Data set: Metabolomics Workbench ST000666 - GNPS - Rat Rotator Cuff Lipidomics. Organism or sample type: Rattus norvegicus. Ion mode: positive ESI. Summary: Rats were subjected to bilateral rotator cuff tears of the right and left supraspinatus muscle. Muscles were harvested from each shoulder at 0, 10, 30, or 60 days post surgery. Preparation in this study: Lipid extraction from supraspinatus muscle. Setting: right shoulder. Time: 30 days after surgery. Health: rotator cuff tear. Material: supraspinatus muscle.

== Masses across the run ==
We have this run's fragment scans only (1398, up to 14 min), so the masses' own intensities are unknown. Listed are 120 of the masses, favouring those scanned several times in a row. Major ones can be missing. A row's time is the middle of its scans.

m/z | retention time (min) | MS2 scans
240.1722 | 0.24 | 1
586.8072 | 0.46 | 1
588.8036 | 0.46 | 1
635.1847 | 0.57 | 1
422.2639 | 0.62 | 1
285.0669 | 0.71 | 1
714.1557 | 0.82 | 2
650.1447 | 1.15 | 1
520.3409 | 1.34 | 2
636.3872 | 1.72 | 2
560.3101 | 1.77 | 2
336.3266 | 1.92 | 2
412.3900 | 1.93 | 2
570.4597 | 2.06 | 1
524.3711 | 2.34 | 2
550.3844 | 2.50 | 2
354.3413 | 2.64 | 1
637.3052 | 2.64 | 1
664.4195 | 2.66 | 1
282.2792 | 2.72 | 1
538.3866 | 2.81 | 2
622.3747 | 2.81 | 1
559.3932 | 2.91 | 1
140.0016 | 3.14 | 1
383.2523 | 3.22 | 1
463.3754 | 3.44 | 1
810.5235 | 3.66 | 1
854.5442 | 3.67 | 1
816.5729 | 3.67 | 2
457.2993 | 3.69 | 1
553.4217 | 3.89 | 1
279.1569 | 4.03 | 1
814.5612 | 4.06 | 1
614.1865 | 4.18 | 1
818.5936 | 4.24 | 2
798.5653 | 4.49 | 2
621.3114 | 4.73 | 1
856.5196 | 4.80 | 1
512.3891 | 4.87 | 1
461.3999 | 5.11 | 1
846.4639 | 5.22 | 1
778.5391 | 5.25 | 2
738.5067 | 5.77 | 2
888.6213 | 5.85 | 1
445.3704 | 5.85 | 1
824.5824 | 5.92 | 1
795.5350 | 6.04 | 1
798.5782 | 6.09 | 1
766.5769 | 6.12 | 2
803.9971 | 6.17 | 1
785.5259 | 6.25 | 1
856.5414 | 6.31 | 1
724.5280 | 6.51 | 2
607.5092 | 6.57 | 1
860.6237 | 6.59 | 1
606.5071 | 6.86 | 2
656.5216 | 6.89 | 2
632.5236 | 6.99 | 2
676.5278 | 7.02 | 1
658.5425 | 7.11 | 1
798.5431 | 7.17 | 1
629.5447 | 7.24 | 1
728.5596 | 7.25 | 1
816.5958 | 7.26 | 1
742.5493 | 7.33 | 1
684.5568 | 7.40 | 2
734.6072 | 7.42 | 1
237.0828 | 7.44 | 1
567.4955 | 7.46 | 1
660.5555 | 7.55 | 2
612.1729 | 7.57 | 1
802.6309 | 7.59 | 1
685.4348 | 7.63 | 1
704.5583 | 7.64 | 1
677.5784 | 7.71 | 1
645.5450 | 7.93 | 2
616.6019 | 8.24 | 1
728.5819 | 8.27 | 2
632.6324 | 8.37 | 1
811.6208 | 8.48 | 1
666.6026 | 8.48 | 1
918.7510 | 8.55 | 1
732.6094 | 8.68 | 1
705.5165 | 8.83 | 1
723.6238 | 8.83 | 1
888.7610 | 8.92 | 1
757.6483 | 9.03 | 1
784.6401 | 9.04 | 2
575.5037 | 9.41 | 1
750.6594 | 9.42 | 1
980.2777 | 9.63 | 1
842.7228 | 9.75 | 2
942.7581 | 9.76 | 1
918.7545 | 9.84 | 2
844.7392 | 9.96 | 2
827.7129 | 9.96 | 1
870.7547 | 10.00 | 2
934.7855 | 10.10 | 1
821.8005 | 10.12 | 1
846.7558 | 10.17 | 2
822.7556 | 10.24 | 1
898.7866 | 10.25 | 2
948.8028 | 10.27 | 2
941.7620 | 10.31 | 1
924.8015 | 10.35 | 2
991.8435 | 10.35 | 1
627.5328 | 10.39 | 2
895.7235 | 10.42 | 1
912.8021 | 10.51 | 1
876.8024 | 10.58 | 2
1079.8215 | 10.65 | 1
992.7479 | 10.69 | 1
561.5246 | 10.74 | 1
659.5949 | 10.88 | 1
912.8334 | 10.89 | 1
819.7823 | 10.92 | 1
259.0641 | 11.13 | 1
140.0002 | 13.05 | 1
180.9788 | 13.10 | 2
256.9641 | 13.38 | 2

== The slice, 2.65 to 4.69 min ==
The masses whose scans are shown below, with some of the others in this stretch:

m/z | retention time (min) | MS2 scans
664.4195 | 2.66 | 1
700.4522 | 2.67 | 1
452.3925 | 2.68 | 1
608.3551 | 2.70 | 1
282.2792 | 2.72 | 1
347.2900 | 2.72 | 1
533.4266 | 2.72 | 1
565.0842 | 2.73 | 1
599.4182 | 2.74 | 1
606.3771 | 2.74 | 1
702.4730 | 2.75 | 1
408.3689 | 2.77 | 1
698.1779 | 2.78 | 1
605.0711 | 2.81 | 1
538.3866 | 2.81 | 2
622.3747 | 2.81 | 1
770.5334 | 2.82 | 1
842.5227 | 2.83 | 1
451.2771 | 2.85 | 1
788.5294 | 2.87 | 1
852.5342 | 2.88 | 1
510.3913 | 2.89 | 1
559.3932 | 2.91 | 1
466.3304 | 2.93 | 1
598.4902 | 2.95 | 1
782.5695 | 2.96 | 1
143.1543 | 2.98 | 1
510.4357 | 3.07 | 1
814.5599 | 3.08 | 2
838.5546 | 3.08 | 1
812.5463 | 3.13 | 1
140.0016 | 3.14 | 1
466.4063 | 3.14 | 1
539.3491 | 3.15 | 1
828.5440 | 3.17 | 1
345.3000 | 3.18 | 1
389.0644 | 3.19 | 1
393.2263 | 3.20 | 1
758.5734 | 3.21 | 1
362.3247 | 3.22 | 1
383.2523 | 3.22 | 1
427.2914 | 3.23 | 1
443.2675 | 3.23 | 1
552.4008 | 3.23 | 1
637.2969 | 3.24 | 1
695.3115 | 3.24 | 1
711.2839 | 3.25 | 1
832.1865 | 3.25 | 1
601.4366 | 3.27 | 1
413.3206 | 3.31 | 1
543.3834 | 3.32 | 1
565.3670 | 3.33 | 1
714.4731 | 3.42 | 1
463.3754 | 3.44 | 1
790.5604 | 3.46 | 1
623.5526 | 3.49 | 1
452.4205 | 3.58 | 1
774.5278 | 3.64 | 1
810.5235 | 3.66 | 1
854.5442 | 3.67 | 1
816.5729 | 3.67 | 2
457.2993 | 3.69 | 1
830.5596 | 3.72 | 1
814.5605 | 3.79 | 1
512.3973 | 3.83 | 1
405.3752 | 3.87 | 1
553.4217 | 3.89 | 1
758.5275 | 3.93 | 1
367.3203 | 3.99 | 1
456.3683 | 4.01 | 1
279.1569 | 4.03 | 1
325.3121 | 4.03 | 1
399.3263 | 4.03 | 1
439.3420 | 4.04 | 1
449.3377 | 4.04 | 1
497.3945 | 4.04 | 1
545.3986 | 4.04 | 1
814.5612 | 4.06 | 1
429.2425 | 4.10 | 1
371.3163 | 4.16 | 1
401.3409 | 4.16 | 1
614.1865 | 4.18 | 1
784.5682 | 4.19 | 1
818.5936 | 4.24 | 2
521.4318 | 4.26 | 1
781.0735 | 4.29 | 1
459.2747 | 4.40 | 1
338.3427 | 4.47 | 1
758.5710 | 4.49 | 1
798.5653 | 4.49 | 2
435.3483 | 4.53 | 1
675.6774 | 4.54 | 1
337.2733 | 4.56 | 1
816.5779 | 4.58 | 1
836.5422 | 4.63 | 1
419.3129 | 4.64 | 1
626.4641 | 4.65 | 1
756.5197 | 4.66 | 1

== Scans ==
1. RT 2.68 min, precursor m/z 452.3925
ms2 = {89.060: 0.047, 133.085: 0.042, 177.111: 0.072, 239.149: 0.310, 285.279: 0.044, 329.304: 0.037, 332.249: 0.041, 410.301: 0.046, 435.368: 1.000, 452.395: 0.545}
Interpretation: [M+NH4]+ of C24H50O6; a weak lead is CCCCCCCCCCCCCCOCCOCCOCCOCCOCCO or something close to it.
Assigned peaks:
239.149 C10H23O6+
435.368 C24H51O6+ (NH3 lost)
452.395 C24H54NO6+ precursor

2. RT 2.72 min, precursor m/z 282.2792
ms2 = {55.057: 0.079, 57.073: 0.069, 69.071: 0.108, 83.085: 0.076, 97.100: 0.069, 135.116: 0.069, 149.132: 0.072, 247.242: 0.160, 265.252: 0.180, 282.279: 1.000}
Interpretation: Likely formula C18H35NO ([M+H]+, ion C18H36NO+). Class: Fatty Acyls.
Assigned peaks:
69.071 C5H9+
83.085 C6H11+
97.100 C7H13+
149.132 C11H17+
247.242 C18H31+ (H2O + NH3 lost)
265.252 C18H33O+ (NH3 lost)
282.279 C18H36NO+ precursor

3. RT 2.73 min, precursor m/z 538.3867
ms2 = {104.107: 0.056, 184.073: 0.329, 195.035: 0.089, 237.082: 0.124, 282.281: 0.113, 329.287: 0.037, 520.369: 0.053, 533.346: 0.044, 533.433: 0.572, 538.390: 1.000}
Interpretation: LPC 19:0, C27H56NO7P, [M+H]+; lysophosphatidylcholine by its class-specific fragments.
Assigned peaks:
104.107 C5H14NO+
184.073 C5H15NO4P+
538.390 C27H57NO7P+ precursor

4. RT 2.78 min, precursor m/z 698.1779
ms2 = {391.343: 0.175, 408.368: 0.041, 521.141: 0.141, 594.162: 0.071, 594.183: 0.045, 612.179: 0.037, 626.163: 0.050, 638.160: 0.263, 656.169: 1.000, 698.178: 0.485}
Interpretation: Mass differences fit C2H2O to 656.169, C2H4O2 to 638.160.

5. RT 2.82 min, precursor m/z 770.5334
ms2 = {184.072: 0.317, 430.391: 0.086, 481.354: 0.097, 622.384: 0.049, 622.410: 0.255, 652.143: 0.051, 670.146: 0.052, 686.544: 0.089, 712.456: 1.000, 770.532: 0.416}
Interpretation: Ion formula probably C42H77NO9P+.
Assigned peaks:
430.391 C25H52NO4+
481.354 C28H49O6+
622.410 C31H61NO9P+
712.456 C38H67NO9P+ (C4H10 lost)
770.532 C42H77NO9P+ precursor

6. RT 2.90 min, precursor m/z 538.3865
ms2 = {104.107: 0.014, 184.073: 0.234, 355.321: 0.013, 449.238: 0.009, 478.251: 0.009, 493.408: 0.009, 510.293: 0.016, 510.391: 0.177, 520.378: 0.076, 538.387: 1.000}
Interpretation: [M+H]+ of LPC 19:0, C27H56NO7P (rule-based lipid annotation). Branching and the place of the chain on the backbone are not determined.
Assigned peaks:
104.107 C5H14NO+
184.073 C5H15NO4P+
355.321 C22H43O3+
510.391 C26H57NO6P+ (CO lost)
520.378 C27H55NO6P+ (H2O lost)
538.387 C27H57NO7P+ precursor

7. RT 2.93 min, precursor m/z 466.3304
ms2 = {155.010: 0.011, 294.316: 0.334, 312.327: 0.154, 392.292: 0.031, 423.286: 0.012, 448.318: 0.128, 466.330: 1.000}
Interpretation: The ion is C23H49NO6P+. Class: Glycerophospholipids.
Assigned peaks:
294.316 C20H40N+
312.327 C20H42NO+
392.292 C20H43NO4P+ (C3H6O2 lost)
448.318 C23H47NO5P+ (H2O lost)
466.330 C23H49NO6P+ precursor

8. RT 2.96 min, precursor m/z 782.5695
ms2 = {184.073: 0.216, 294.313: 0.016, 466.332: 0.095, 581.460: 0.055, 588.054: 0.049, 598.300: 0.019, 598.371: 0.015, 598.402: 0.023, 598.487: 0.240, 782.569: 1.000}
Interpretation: Probably PC 36:4, C44H80NO8P, as [M+H]+.
Assigned peaks:
184.073 C5H15NO4P+
466.332 C23H49NO6P+
581.460 C34H64NO4P+•
782.569 C44H81NO8P+ precursor

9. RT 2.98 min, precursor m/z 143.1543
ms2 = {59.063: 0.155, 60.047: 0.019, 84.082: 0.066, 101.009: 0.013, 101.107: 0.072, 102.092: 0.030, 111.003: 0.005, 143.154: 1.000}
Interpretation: Ion formula probably C8H19N2+. The call may need more than this one scan.

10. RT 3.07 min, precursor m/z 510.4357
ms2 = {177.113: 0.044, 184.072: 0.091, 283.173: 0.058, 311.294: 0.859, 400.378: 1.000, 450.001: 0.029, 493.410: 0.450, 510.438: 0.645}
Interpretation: The ion is C27H60NO7+. Class: Organooxygen compounds. This scan alone may not settle the call.
Assigned peaks:
400.378 C24H50NO3+
493.410 C27H57O7+ (NH3 lost)
510.438 C27H60NO7+ precursor

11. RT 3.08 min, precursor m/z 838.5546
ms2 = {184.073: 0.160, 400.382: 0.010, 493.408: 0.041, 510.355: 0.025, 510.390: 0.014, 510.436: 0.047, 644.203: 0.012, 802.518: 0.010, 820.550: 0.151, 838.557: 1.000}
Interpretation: Ion formula probably C46H81NO10P+. This scan alone may not settle the call.
Assigned peaks:
184.073 C5H15NO4P+
493.408 C27H57O7+
510.355 C25H53NO7P+
510.390 C26H57NO6P+
820.550 C46H79NO9P+ (H2O lost)
838.557 C46H81NO10P+ precursor

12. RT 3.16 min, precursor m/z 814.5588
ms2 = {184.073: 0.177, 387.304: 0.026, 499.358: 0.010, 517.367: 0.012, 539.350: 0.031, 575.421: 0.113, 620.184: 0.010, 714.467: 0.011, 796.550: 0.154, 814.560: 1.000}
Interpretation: Likely formula C44H80NO10P ([M+H]+, ion C44H81NO10P+). Class: Glycerophospholipids.
Assigned peaks:
184.073 C5H15NO4P+
499.358 C28H52O5P+
517.367 C28H54O6P+
539.350 C30H52O6P+
575.421 C35H60O4P+
796.550 C44H79NO9P+ (H2O lost)
814.560 C44H81NO10P+ precursor

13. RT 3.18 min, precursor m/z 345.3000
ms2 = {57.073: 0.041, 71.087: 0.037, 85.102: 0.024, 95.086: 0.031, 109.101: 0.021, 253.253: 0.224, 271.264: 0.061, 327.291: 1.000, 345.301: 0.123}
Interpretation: The ion is C20H41O4+. Class: Glycerolipids.
Assigned peaks:
253.253 C17H33O+ (C3H8O3 lost)
271.264 C17H35O2+ (C3H6O2 lost)
327.291 C20H39O3+ (H2O lost)
345.301 C20H41O4+ precursor

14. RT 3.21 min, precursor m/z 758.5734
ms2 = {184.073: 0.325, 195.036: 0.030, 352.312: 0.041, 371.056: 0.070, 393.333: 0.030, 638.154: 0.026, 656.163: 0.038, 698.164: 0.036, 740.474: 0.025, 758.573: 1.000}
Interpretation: phosphatidylcholine; PC 34:2; C42H80NO8P; [M+H]+. Sum composition; the individual chains are not resolved.
Assigned peaks:
184.073 C5H15NO4P+
758.573 C42H81NO8P+ precursor

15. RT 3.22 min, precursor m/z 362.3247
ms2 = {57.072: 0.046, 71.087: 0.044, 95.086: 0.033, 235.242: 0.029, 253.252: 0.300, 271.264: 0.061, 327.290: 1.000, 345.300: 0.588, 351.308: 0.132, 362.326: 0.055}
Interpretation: Probably MG 17:0, C20H40O4, as [M+NH4]+.
Assigned peaks:
253.252 C17H33O+
271.264 C17H35O2+ (C3H9NO2 lost)
327.290 C20H39O3+ (H2O + NH3 lost)
345.300 C20H41O4+ (NH3 lost)
362.326 C20H44NO4+ precursor

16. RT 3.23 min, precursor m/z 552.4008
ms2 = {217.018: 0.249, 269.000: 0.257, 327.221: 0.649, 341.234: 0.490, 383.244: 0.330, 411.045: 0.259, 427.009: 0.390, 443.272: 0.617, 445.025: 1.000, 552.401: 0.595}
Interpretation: Ion formula probably C28H59NO7P+. This scan alone may not settle the call. Much of the strong signal is not assigned to this ion.

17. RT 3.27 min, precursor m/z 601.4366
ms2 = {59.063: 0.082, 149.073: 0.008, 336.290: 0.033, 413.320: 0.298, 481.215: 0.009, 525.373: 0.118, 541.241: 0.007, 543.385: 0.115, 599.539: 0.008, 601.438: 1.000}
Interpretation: Tentative formulas, best first: C39H57N2O3+ 0.35.

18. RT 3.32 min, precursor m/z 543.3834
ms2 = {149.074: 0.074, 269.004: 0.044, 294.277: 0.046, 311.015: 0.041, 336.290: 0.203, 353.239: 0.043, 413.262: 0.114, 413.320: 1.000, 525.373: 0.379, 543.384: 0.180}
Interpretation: Likely formula C29H54N2O5S ([M+H]+, ion C29H55N2O5S+). Class: Fatty Acyls.
Assigned peaks:
149.074 C5H13N2OS+
336.290 C21H38NO2+
413.262 C22H39NO4S+•
413.320 C23H45N2O2S+
525.373 C29H53N2O4S+ (H2O lost)
543.384 C29H55N2O5S+ precursor
Possible structures for C29H54N2O5S [M+H]+ (probability):
CCCCCCCCC=CCCCCCCCC(=O)SCCNC(=O)CCNC(=O)C(O)C(C)(C)CO (in silico) 0.17
something else 0.83

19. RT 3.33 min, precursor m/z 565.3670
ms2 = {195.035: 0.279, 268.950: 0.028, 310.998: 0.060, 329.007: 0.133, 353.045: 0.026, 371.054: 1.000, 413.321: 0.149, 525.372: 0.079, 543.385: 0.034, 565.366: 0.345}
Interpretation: Elutes with scan 18, and together they fit one molecule, C29H54N2O5S, as [M+H]+ there and [M+Na]+ here. So this ion is probably C29H54N2NaO5S+.

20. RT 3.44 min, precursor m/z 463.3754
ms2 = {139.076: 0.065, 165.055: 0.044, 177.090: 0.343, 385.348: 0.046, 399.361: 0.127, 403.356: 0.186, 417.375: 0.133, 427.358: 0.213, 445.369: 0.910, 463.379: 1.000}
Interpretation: Likely formula C29H50O4 ([M+H]+, ion C29H51O4+).
Assigned peaks:
139.076 C8H11O2+
165.055 C9H9O3+
177.090 C11H13O2+
385.348 C27H45O+ (C2H6O3 lost)
399.361 C28H47O+ (CH2O2 + H2O lost)
403.356 C27H47O2+ (C2H4O2 lost)
417.375 C28H49O2+ (CH2O2 lost)
427.358 C29H47O2+ (2 H2O lost)
445.369 C29H49O3+ (H2O lost)
463.379 C29H51O4+ precursor
Possible structures for C29H50O4 [M+H]+ (probability):
CC1=C(C)C(=O)C2(CCC(C)(O)CCCC(C)CCCC(C)CCCC(C)C)OC2(C)C1=O 0.12
Alpha-Tocospiro A, CC(=O)C1(O)C(C)=C(C)C(=O)C12CCC(C)(CCCC(C)CCCC(C)CCCC(C)C)O2 0.11
CC1=C(CCC(C)(O)CCCC(C)CCCC(C)CCCC(C)C)C(=O)C2(C)OC2(C)C1=O 0.11
CC(=O)C12OC(C)(CCCC(C)CCCC(C)CCCC(C)C)CCC1(O)C(=O)C(C)=C2C 0.05
CC1=C2CCC(C)(CCCC(C)CCCC(C)CCCC(C)C)OC23OC3(C)C(C)(O)C1=O 0.03
something else 0.58

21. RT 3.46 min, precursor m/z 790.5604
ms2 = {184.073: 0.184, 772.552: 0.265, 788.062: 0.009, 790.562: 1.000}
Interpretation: Ion formula probably C42H81NO10P+. Class: Glycerophospholipids.
Assigned peaks:
184.073 C5H15NO4P+
772.552 C42H79NO9P+ (H2O lost)
790.562 C42H81NO10P+ precursor

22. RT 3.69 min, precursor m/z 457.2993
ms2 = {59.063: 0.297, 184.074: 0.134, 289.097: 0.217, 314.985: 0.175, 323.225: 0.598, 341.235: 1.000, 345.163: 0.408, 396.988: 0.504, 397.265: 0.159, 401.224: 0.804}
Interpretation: Ion formula probably C28H42ClN2O+.

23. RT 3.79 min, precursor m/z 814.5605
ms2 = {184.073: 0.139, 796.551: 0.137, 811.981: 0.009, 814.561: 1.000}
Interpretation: Probably PC 36:4;O2, C44H80NO10P, as [M+H]+.
Assigned peaks:
184.073 C5H15NO4P+
796.551 C44H79NO9P+ (H2O lost)
814.561 C44H81NO10P+ precursor

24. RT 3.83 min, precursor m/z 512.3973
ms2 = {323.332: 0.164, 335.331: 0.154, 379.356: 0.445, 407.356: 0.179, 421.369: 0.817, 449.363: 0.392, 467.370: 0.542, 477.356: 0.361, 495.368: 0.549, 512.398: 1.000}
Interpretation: Likely formula C29H50O6 ([M+NH4]+, ion C29H54NO6+).
Assigned peaks:
323.332 C22H43O+
335.331 C23H43O+
379.356 C25H47O2+
421.369 C27H49O3+ (C2H5NO3 lost)
449.363 C28H49O4+ (CH5NO2 lost)
477.356 C29H49O5+ (H2O + NH3 lost)
495.368 C29H51O6+ (NH3 lost)
512.398 C29H54NO6+ precursor

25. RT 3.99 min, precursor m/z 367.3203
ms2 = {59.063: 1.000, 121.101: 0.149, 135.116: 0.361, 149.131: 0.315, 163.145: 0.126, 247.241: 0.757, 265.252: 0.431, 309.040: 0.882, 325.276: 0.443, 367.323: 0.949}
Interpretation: Likely formula C23H42O3 ([M+H]+, ion C23H43O3+).

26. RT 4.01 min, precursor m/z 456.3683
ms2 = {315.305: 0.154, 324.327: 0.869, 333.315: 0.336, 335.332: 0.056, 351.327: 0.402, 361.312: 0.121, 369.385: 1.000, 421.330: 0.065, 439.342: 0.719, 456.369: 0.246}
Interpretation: Ion formula probably C26H50NO5+. The call may need more than this one scan.
Assigned peaks:
315.305 C23H39+
324.327 C21H42NO+
333.315 C23H41O+
335.332 C23H43O+
351.327 C23H43O2+
361.312 C24H41O2+
421.330 C26H45O4+ (H2O + NH3 lost)
439.342 C26H47O5+ (NH3 lost)
456.369 C26H50NO5+ precursor

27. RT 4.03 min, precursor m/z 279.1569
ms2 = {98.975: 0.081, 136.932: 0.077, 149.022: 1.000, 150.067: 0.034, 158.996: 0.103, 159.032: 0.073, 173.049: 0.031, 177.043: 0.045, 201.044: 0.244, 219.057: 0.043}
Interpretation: Probably not a sample metabolite as such: calcium adduct ion, CaC10H27N2O4+.

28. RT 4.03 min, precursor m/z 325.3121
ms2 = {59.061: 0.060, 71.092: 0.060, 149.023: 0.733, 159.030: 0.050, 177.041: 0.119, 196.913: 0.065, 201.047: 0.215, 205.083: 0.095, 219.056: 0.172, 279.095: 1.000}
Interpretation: Ion formula probably C21H41O2+. This scan alone may not settle the call. Much of the strong signal is not assigned to this ion.

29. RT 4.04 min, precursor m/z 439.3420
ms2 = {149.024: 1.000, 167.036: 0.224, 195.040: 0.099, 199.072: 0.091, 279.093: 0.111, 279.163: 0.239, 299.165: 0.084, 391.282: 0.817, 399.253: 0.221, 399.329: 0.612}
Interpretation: Ion formula probably C26H47O5+. This scan alone may not settle the call.

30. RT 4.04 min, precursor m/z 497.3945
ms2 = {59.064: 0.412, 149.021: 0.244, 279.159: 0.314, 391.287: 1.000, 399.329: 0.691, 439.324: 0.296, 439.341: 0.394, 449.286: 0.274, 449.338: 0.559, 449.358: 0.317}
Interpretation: Ion formula probably C28H53N2O5+. Another ion of the same compound would help confirm this. Much of the strong signal is not assigned to this ion.

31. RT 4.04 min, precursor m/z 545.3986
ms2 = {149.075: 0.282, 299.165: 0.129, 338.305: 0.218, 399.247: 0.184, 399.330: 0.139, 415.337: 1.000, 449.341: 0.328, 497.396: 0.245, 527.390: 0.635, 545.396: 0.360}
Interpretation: Ion formula probably C29H57N2O5S+.
Assigned peaks:
149.075 C5H13N2OS+
338.305 C21H40NO2+
399.330 C24H47O2S+
415.337 C23H47N2O2S+
449.341 C23H49N2O4S+ (C6H8O lost)
497.396 C28H53N2O5+ (CH4S lost)
527.390 C29H55N2O4S+ (H2O lost)
545.396 C29H57N2O5S+ precursor

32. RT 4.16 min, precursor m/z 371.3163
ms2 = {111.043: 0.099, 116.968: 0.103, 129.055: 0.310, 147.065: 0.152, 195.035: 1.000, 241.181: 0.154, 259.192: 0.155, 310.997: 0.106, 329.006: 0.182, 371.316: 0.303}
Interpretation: The ion is C22H43O4+. This scan alone may not settle the call.

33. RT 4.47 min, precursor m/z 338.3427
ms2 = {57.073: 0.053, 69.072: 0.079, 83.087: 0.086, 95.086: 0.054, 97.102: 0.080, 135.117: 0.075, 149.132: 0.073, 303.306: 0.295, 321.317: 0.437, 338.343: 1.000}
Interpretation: The ion is C22H44NO+. Class: Fatty Acyls.
Assigned peaks:
95.086 C7H11+
97.102 C7H13+
135.117 C10H15+
149.132 C11H17+
303.306 C22H39+ (H2O + NH3 lost)
321.317 C22H41O+ (NH3 lost)
338.343 C22H44NO+ precursor

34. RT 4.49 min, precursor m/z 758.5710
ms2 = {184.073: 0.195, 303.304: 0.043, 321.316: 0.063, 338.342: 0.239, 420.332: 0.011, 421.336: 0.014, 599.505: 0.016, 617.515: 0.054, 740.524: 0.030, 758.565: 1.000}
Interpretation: phosphatidylcholine; PC 34:2; C42H80NO8P; [M+H]+. Only the total of carbons and double bonds is known.
Assigned peaks:
184.073 C5H15NO4P+
303.304 C22H39+
321.316 C22H41O+
338.342 C22H44NO+
599.505 C39H67O4+
617.515 C39H69O5+
758.565 C42H81NO8P+ precursor

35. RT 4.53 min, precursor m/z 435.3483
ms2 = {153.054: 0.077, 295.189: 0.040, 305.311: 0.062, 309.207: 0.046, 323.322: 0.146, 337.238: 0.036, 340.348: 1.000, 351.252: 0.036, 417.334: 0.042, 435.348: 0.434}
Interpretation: Ion formula probably C27H47O4+. This scan alone may not settle the call. Much of the strong signal is not assigned to this ion.

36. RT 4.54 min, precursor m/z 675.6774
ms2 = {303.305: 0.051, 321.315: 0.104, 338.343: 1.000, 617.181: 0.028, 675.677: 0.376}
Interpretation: The ion is C44H87N2O2+. Class: Fatty Acyls.
Assigned peaks:
303.305 C22H39+
321.315 C22H41O+
338.343 C22H44NO+
675.677 C44H87N2O2+ precursor

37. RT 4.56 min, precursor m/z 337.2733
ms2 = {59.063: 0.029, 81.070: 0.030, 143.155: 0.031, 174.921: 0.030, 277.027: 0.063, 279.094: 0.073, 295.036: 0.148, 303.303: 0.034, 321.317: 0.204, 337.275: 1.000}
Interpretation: Low-mass fragments fit 143.155 C8H19N2+, 81.070 C6H9+.

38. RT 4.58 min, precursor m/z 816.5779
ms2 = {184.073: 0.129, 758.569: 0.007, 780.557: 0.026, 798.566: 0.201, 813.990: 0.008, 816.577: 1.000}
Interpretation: Mass differences fit H2O to 798.566, 2 H2O to 780.557.

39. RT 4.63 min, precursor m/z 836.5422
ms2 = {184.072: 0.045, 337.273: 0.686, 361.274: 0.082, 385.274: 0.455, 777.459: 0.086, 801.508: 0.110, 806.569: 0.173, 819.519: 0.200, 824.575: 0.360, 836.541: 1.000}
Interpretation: Likely formula C46H75O10P ([M+NH4]+, ion C46H79NO10P+). Class: Glycerophospholipids.
Assigned peaks:
337.273 C21H37O3+
361.274 C23H37O3+
801.508 C46H74O9P+ (H2O + NH3 lost)
819.519 C46H76O10P+ (NH3 lost)
836.541 C46H79NO10P+ precursor

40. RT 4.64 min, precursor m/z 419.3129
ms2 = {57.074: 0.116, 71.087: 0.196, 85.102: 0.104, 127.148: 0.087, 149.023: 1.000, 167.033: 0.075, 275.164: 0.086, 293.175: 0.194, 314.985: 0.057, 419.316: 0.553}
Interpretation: Low-mass fragments fit 127.148 C9H19+, 85.102 C6H13+.

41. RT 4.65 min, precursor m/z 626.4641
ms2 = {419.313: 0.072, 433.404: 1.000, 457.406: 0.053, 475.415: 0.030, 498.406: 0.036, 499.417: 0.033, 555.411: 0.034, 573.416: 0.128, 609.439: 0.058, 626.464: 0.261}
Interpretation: Likely formula C35H60O8 ([M+NH4]+, ion C35H64NO8+).
Assigned peaks:
433.404 C29H53O2+
457.406 C31H53O2+
573.416 C35H57O6+ (2 H2O + NH3 lost)
609.439 C35H61O8+ (NH3 lost)
626.464 C35H64NO8+ precursor
Possible structures for C35H60O8 [M+NH4]+ (probability):
CCCCCCCCCCCCCCCCCCCCCCCc1cc(O)cc(OC2OC(C(=O)O)C(O)C(O)C2O)c1 (in silico) 0.14
CCCCCCCCCCCCCCCCCCCCCc1cc(OC)c(C)c(OC2OC(C(=O)O)C(O)C(O)C2O)c1 (in silico) 0.03
something else 0.83

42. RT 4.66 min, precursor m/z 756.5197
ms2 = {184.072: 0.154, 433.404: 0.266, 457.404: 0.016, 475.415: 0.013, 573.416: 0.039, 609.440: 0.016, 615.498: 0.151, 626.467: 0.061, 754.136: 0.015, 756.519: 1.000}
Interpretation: Ion formula probably C41H75NO9P+.
Assigned peaks:
433.404 C29H53O2+
457.404 C31H53O2+
475.415 C31H55O3+
615.498 C39H67O5+
756.519 C41H75NO9P+ precursor

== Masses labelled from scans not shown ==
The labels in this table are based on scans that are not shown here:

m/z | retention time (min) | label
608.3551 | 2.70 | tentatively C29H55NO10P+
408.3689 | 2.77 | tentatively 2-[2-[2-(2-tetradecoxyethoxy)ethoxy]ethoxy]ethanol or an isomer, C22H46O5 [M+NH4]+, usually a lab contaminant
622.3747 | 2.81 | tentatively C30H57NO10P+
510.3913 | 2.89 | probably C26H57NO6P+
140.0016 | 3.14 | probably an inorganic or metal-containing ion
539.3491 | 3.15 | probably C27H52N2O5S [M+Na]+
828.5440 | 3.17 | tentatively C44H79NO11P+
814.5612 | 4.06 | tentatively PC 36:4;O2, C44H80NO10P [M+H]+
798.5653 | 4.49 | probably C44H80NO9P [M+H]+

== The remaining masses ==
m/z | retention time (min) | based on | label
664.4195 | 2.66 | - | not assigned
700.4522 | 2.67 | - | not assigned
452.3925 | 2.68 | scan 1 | tentatively CCCCCCCCCCCCCCOCCOCCOCCOCCOCCO or an isomer, C24H50O6 [M+NH4]+, usually a lab contaminant
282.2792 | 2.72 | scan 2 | probably C18H35NO [M+H]+
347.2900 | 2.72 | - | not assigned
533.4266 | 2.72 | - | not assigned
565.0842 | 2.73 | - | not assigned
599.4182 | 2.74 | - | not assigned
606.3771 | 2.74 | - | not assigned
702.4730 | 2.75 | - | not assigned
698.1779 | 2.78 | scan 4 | not assigned
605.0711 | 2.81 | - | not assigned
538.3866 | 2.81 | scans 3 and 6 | LPC 19:0, C27H56NO7P [M+H]+
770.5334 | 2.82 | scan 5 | tentatively C42H77NO9P+
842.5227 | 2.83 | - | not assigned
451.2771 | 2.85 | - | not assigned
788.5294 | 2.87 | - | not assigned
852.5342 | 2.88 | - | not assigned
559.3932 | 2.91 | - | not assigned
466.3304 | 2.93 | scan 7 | C23H49NO6P+
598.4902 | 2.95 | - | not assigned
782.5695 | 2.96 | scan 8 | likely PC 36:4, C44H80NO8P [M+H]+
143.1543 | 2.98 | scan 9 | tentatively C8H19N2+
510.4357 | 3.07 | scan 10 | probably C27H60NO7+
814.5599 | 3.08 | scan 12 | probably C44H80NO10P [M+H]+
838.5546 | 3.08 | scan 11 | tentatively C46H81NO10P+
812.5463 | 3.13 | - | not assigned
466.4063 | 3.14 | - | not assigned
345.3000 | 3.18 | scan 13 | C20H41O4+
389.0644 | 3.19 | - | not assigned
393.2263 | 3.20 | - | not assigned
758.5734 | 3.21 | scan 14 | PC 34:2, C42H80NO8P [M+H]+
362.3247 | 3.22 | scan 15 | likely MG 17:0, C20H40O4 [M+NH4]+
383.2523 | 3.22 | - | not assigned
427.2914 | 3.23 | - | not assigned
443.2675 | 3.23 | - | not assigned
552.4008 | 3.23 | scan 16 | tentatively C28H59NO7P+ (the spectrum may be mixed)
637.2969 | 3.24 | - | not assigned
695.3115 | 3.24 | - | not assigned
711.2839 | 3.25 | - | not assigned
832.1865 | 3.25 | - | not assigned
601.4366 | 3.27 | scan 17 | not assigned
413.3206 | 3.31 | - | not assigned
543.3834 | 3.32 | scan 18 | probably C29H54N2O5S [M+H]+
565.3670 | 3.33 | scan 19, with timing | probably [M+Na]+ of the molecule that gives 543.3834 (C29H54N2O5S)
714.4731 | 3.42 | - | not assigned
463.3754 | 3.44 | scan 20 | probably C29H50O4 [M+H]+
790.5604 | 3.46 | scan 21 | tentatively C42H81NO10P+
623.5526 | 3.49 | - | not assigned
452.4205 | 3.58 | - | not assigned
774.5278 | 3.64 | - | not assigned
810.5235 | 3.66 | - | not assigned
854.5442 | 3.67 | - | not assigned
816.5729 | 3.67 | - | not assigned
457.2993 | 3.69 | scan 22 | tentatively C28H42ClN2O+
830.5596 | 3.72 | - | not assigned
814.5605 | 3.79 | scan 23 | likely PC 36:4;O2, C44H80NO10P [M+H]+
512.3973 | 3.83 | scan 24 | probably C29H50O6 [M+NH4]+
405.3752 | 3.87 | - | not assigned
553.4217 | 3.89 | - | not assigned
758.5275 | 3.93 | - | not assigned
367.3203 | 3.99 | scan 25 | probably C23H42O3 [M+H]+
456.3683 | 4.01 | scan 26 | tentatively C26H50NO5+
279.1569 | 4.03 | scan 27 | probably a calcium adduct ion
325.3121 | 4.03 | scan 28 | tentatively C21H41O2+ (the spectrum may be mixed)
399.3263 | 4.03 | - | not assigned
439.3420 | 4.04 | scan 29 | tentatively C26H47O5+
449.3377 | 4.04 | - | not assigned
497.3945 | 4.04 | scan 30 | tentatively C28H53N2O5+ (the spectrum may be mixed)
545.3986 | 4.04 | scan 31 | tentatively C29H57N2O5S+
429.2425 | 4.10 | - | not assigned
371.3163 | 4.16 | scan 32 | probably C22H43O4+
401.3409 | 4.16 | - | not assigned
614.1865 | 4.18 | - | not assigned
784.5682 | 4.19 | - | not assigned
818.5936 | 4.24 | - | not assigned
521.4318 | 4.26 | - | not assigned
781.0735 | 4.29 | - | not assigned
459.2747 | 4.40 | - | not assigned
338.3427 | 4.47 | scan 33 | C22H44NO+
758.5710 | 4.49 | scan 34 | PC 34:2, C42H80NO8P [M+H]+
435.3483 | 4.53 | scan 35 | tentatively C27H47O4+ (the spectrum may be mixed)
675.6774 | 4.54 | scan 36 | C44H87N2O2+
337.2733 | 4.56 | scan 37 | not assigned
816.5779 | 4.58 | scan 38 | not assigned
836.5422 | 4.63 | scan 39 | probably C46H75O10P [M+NH4]+
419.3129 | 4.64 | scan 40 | not assigned
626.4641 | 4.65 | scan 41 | probably C35H60O8 [M+NH4]+
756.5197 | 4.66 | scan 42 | tentatively C41H75NO9P+

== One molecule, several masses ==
- At 3.32 min, 2 masses probably come from one molecule, C29H54N2O5S: 543.3834 [M+H]+ and 565.3670 [M+Na]+.